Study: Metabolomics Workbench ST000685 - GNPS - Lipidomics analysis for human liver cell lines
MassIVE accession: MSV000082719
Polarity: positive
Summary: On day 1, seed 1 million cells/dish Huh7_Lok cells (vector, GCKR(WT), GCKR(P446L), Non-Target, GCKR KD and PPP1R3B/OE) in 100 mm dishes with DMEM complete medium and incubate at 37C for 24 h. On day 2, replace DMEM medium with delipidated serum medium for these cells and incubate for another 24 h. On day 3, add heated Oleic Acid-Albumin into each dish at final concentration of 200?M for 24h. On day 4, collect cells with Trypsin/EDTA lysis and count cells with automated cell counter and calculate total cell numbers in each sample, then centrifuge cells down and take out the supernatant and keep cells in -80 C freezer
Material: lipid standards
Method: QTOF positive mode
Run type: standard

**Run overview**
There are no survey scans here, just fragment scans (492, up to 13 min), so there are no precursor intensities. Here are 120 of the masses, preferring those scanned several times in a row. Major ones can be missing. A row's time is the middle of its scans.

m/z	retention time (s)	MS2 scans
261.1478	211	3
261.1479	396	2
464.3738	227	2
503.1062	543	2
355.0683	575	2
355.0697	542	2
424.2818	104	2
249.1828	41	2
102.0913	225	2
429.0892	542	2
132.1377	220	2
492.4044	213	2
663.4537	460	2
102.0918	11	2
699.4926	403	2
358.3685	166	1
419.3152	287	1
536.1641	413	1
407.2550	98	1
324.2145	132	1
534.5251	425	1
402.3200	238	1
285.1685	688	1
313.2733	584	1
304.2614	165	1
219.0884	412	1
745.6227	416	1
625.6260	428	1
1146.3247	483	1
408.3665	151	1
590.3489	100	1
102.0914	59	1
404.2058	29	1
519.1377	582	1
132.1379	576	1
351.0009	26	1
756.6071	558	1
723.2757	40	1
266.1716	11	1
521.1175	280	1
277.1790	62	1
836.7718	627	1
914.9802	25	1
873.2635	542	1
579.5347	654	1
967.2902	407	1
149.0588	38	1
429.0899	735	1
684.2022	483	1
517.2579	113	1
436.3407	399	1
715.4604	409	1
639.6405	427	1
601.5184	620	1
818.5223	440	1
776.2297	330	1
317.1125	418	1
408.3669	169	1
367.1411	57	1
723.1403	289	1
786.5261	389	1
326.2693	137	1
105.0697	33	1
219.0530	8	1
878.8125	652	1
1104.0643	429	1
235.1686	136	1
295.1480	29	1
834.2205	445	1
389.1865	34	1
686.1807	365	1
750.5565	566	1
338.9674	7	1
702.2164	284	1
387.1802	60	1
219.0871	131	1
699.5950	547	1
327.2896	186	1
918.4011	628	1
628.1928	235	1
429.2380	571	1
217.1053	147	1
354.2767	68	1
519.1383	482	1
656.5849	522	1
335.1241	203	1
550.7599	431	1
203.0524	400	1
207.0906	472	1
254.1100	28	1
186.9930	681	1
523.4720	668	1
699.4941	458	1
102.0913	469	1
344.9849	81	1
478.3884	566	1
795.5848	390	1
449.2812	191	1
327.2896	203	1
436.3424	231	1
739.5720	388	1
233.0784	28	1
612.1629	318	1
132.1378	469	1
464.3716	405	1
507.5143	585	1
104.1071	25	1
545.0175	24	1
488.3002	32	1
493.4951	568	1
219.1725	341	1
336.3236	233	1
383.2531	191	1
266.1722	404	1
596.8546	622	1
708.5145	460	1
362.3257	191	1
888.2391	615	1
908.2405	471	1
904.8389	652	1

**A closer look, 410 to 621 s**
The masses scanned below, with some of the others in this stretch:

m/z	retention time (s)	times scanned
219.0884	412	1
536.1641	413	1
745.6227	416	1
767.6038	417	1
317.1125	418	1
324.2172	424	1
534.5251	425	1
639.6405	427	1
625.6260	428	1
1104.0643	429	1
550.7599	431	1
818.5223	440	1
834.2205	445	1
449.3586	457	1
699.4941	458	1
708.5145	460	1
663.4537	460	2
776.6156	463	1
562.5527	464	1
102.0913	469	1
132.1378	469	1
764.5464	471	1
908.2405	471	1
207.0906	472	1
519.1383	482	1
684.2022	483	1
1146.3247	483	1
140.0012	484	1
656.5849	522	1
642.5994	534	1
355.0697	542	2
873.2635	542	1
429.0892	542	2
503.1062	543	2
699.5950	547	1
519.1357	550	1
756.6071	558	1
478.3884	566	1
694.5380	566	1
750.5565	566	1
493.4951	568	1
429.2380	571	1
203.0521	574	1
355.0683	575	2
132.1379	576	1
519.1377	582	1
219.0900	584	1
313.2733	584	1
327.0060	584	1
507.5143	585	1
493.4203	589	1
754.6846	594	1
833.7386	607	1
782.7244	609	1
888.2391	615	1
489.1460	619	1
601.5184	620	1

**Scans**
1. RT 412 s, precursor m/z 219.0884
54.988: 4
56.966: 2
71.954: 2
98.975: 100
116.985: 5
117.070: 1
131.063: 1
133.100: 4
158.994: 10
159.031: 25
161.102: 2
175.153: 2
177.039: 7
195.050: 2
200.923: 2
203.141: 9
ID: Likely metal adduct ion.

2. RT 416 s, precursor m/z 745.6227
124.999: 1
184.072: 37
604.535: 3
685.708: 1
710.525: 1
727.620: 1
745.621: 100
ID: Level 3: SM 37:1;O2 | C42H85N2O6P | [M+H]+.
Annotated peaks:
m/z 745.621 C42H86N2O6P+ precursor
m/z 184.072 C5H15NO4P+

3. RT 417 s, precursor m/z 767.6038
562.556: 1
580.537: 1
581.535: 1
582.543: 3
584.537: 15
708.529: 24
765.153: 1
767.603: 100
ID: Appears at about the same time as scan 2, and together they fit one molecule, C42H85N2O6P, as [M+H]+ there and [M+Na]+ here. Lipid SM 37:1;O2 (C42H85N2O6P, [M+Na]+); chains and positions are not fixed.
Annotated peaks:
m/z 767.603 C42H85N2NaO6P+ precursor
m/z 708.529 C39H76NNaO6P+ (C3H9N lost)

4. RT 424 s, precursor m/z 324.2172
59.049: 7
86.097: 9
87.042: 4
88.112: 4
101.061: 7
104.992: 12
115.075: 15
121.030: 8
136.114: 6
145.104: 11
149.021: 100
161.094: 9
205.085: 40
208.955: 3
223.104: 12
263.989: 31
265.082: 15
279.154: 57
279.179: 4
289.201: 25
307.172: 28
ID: Tentative composition C18H30NO4+. The call may need more than this one scan.

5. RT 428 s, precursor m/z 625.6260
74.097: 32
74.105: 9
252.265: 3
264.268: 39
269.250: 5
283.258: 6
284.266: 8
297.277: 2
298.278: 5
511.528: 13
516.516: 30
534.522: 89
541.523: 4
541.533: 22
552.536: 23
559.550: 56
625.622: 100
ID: Candidate ion formulas, none certain: C39H81N2O3+, score 0.13. By mass alone: 74.097 C4H12N+.

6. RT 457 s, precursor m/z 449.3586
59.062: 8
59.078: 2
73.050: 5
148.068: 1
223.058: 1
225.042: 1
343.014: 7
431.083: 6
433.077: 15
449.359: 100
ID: Composition C26H50NaO4+; not identified further. Another ion of the same compound would help confirm this.

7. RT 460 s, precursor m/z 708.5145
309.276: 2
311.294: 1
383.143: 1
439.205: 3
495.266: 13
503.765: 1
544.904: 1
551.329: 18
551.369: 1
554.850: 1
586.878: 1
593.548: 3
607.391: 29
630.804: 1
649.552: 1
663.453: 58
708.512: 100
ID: Candidate ion formulas, none certain: C37H75NO9P+, score 0.35. Neutral losses: C2H7N to 663.453.

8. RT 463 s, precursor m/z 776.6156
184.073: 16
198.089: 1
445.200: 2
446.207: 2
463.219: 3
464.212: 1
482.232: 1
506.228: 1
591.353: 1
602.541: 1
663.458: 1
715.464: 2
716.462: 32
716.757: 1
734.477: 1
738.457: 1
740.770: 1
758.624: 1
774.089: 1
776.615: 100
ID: phosphatidylcholine; PC 35:0; C43H86NO8P; [M+H]+.
Annotated peaks:
m/z 776.615 C43H87NO8P+ precursor
m/z 184.073 C5H15NO4P+

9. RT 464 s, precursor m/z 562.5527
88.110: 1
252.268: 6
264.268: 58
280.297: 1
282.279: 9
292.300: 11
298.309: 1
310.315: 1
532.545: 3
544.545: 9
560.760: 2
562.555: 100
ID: Lipid: Cer 18:1;O2/19:0 (C37H73NO3, [M+H-H2O]+).
Annotated peaks:
m/z 562.555 C37H72NO2+ precursor
m/z 544.545 C37H70NO+ (H2O lost)
m/z 532.545 C36H70NO+ (CH2O lost)
m/z 292.300 C20H38N+
m/z 282.279 C18H36NO+
m/z 264.268 C18H34N+
m/z 252.268 C17H34N+

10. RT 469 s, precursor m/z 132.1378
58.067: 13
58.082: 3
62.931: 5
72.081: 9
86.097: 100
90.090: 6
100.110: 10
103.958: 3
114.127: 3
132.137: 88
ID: Ion C7H18NO+, likely [M+H]+ of C7H17NO; structure open.
Annotated peaks:
m/z 132.137 C7H18NO+ precursor
m/z 90.090 C4H12NO+ (C3H6 lost)
m/z 86.097 C5H12N+ (C2H6O lost)
m/z 72.081 C4H10N+ (C3H8O lost)

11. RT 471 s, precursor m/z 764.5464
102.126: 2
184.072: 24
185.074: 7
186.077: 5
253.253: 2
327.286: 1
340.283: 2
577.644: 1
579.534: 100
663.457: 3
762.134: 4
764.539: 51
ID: Lipid: PS 34:0 (C40H78NO10P, [M+H]+).
Annotated peaks:
m/z 764.539 C40H79NO10P+ precursor
m/z 579.534 C37H71O4+ (C3H8NO6P lost)

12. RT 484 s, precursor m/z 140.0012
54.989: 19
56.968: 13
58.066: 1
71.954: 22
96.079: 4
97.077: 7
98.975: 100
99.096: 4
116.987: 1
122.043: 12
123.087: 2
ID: Likely inorganic or metal-containing ion.

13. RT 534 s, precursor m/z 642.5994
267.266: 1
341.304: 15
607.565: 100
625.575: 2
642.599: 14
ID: Tentative composition C39H80NO5+.
Annotated peaks:
m/z 642.599 C39H80NO5+ precursor
m/z 607.565 C39H75O4+ (H2O + NH3 lost)
m/z 341.304 C21H41O3+

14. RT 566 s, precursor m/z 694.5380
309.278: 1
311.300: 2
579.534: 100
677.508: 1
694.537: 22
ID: Tentative composition C37H77NO8P+. This scan alone may not settle the call.

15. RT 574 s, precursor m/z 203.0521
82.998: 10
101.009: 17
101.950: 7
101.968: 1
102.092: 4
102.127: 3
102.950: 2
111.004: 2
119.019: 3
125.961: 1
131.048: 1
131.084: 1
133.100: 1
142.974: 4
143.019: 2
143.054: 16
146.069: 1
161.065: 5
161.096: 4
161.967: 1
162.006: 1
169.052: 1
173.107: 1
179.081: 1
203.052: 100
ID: No confident match or formula.

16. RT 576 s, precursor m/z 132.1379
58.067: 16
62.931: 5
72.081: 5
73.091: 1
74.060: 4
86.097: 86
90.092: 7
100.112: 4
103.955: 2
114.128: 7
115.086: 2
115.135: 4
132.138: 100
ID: Ion C7H18NO+, likely [M+H]+ of C7H17NO; structure open. Class: Organonitrogen compounds.
Annotated peaks:
m/z 132.138 C7H18NO+ precursor
m/z 114.128 C7H16N+ (H2O lost)
m/z 100.112 C6H14N+ (CH4O lost)
m/z 90.092 C4H12NO+ (C3H6 lost)
m/z 86.097 C5H12N+ (C2H6O lost)
m/z 74.060 C3H8NO+ (C4H10 lost)
m/z 72.081 C4H10N+ (C3H8O lost)
Chance of each structure for C7H17NO [M+H]+:
N-methyl-N-propylpropan-1-amine oxide, CCC[N+](C)([O-])CCC (in silico): 13%
not listed: 87%

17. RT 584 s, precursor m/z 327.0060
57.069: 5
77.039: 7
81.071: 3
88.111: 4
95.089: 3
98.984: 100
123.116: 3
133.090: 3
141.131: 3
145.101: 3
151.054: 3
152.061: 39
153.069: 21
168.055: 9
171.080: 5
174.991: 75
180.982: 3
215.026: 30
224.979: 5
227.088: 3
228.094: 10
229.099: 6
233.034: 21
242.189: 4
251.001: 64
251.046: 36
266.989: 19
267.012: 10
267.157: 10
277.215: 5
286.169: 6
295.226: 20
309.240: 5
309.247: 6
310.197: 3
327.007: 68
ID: Tentative composition C9H19Cl3O4P+.

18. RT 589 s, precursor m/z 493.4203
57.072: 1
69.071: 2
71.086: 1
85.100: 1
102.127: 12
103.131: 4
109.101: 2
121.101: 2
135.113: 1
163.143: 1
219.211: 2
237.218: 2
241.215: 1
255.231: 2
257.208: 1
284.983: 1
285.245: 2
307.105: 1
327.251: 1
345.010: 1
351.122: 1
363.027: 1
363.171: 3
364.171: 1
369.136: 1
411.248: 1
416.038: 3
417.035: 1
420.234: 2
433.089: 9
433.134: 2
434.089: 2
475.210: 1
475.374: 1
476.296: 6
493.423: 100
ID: By mass alone: 121.101 C9H13+, 109.101 C8H13+, 102.127 C6H16N+, 85.100 C6H13+, 71.086 C5H11+, 69.071 C5H9+.

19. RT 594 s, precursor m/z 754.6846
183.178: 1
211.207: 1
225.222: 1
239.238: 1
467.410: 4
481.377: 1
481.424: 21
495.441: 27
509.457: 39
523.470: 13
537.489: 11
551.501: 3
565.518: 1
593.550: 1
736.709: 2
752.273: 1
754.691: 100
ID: Tentative composition C46H92NO6+.
Annotated peaks:
m/z 754.691 C46H92NO6+ precursor
m/z 551.501 C35H67O4+
m/z 537.489 C34H65O4+
m/z 523.470 C33H63O4+
m/z 509.457 C32H61O4+
m/z 495.441 C31H59O4+
m/z 481.424 C30H57O4+
m/z 467.410 C29H55O4+

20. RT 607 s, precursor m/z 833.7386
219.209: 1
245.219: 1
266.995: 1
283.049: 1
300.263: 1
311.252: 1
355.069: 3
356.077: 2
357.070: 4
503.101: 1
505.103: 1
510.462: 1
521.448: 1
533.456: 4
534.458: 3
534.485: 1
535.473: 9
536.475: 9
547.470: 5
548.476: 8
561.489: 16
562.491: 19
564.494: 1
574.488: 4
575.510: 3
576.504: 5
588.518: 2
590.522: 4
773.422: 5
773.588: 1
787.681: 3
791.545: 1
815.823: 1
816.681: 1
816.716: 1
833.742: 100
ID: Tentative composition C52H98NO6+.

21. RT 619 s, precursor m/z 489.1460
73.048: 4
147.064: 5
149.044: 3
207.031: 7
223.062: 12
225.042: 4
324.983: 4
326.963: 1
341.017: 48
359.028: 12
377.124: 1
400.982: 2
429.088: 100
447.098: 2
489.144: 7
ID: Likely siloxane background ion.

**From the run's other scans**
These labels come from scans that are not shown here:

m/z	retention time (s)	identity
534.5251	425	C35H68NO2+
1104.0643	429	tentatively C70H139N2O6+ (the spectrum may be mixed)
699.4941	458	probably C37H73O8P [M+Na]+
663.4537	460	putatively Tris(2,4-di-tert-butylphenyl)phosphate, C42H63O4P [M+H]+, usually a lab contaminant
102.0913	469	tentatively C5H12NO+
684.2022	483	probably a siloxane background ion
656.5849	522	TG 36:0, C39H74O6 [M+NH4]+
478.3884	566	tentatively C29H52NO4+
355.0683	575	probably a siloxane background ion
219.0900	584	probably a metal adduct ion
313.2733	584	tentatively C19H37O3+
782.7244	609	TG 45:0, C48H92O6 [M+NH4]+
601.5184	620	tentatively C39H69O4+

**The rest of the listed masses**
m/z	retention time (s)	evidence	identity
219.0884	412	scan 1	probably a metal adduct ion
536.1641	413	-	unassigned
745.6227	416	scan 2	SM 37:1;O2, C42H85N2O6P [M+H]+
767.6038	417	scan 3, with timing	probably [M+Na]+ of the molecule that gives 745.6227 (SM 37:1;O2)
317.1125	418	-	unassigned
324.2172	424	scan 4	tentatively C18H30NO4+
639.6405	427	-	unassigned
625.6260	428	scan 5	unassigned
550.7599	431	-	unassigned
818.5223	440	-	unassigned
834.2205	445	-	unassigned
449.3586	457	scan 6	probably C26H50NaO4+
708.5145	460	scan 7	unassigned
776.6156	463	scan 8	PC 35:0, C43H86NO8P [M+H]+
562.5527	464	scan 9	Cer 18:1;O2/19:0, C37H73NO3 [M+H-H2O]+
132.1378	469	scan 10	probably C7H17NO [M+H]+
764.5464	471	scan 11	PS 34:0, C40H78NO10P [M+H]+
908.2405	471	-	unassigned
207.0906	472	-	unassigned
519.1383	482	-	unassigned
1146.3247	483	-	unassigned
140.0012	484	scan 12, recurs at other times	probably an inorganic or metal-containing ion (perhaps background, or a peak's tail)
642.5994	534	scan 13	tentatively C39H80NO5+
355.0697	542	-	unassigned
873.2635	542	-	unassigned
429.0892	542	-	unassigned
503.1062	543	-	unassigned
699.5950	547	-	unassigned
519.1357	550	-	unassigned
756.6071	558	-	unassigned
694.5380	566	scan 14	tentatively C37H77NO8P+
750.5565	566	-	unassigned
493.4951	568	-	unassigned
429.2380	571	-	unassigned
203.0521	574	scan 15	unassigned
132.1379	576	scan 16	probably C7H17NO [M+H]+
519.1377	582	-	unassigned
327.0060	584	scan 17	tentatively C9H19Cl3O4P+
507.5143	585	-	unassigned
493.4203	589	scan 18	unassigned
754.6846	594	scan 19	tentatively C46H92NO6+
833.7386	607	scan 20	perhaps an isotope peak of C52H98NO6+
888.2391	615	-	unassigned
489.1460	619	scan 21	probably a siloxane background ion

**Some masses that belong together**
- At 416 s, 2 masses probably come from one molecule, SM 37:1;O2 (C42H85N2O6P): 745.6227 [M+H]+ and 767.6038 [M+Na]+.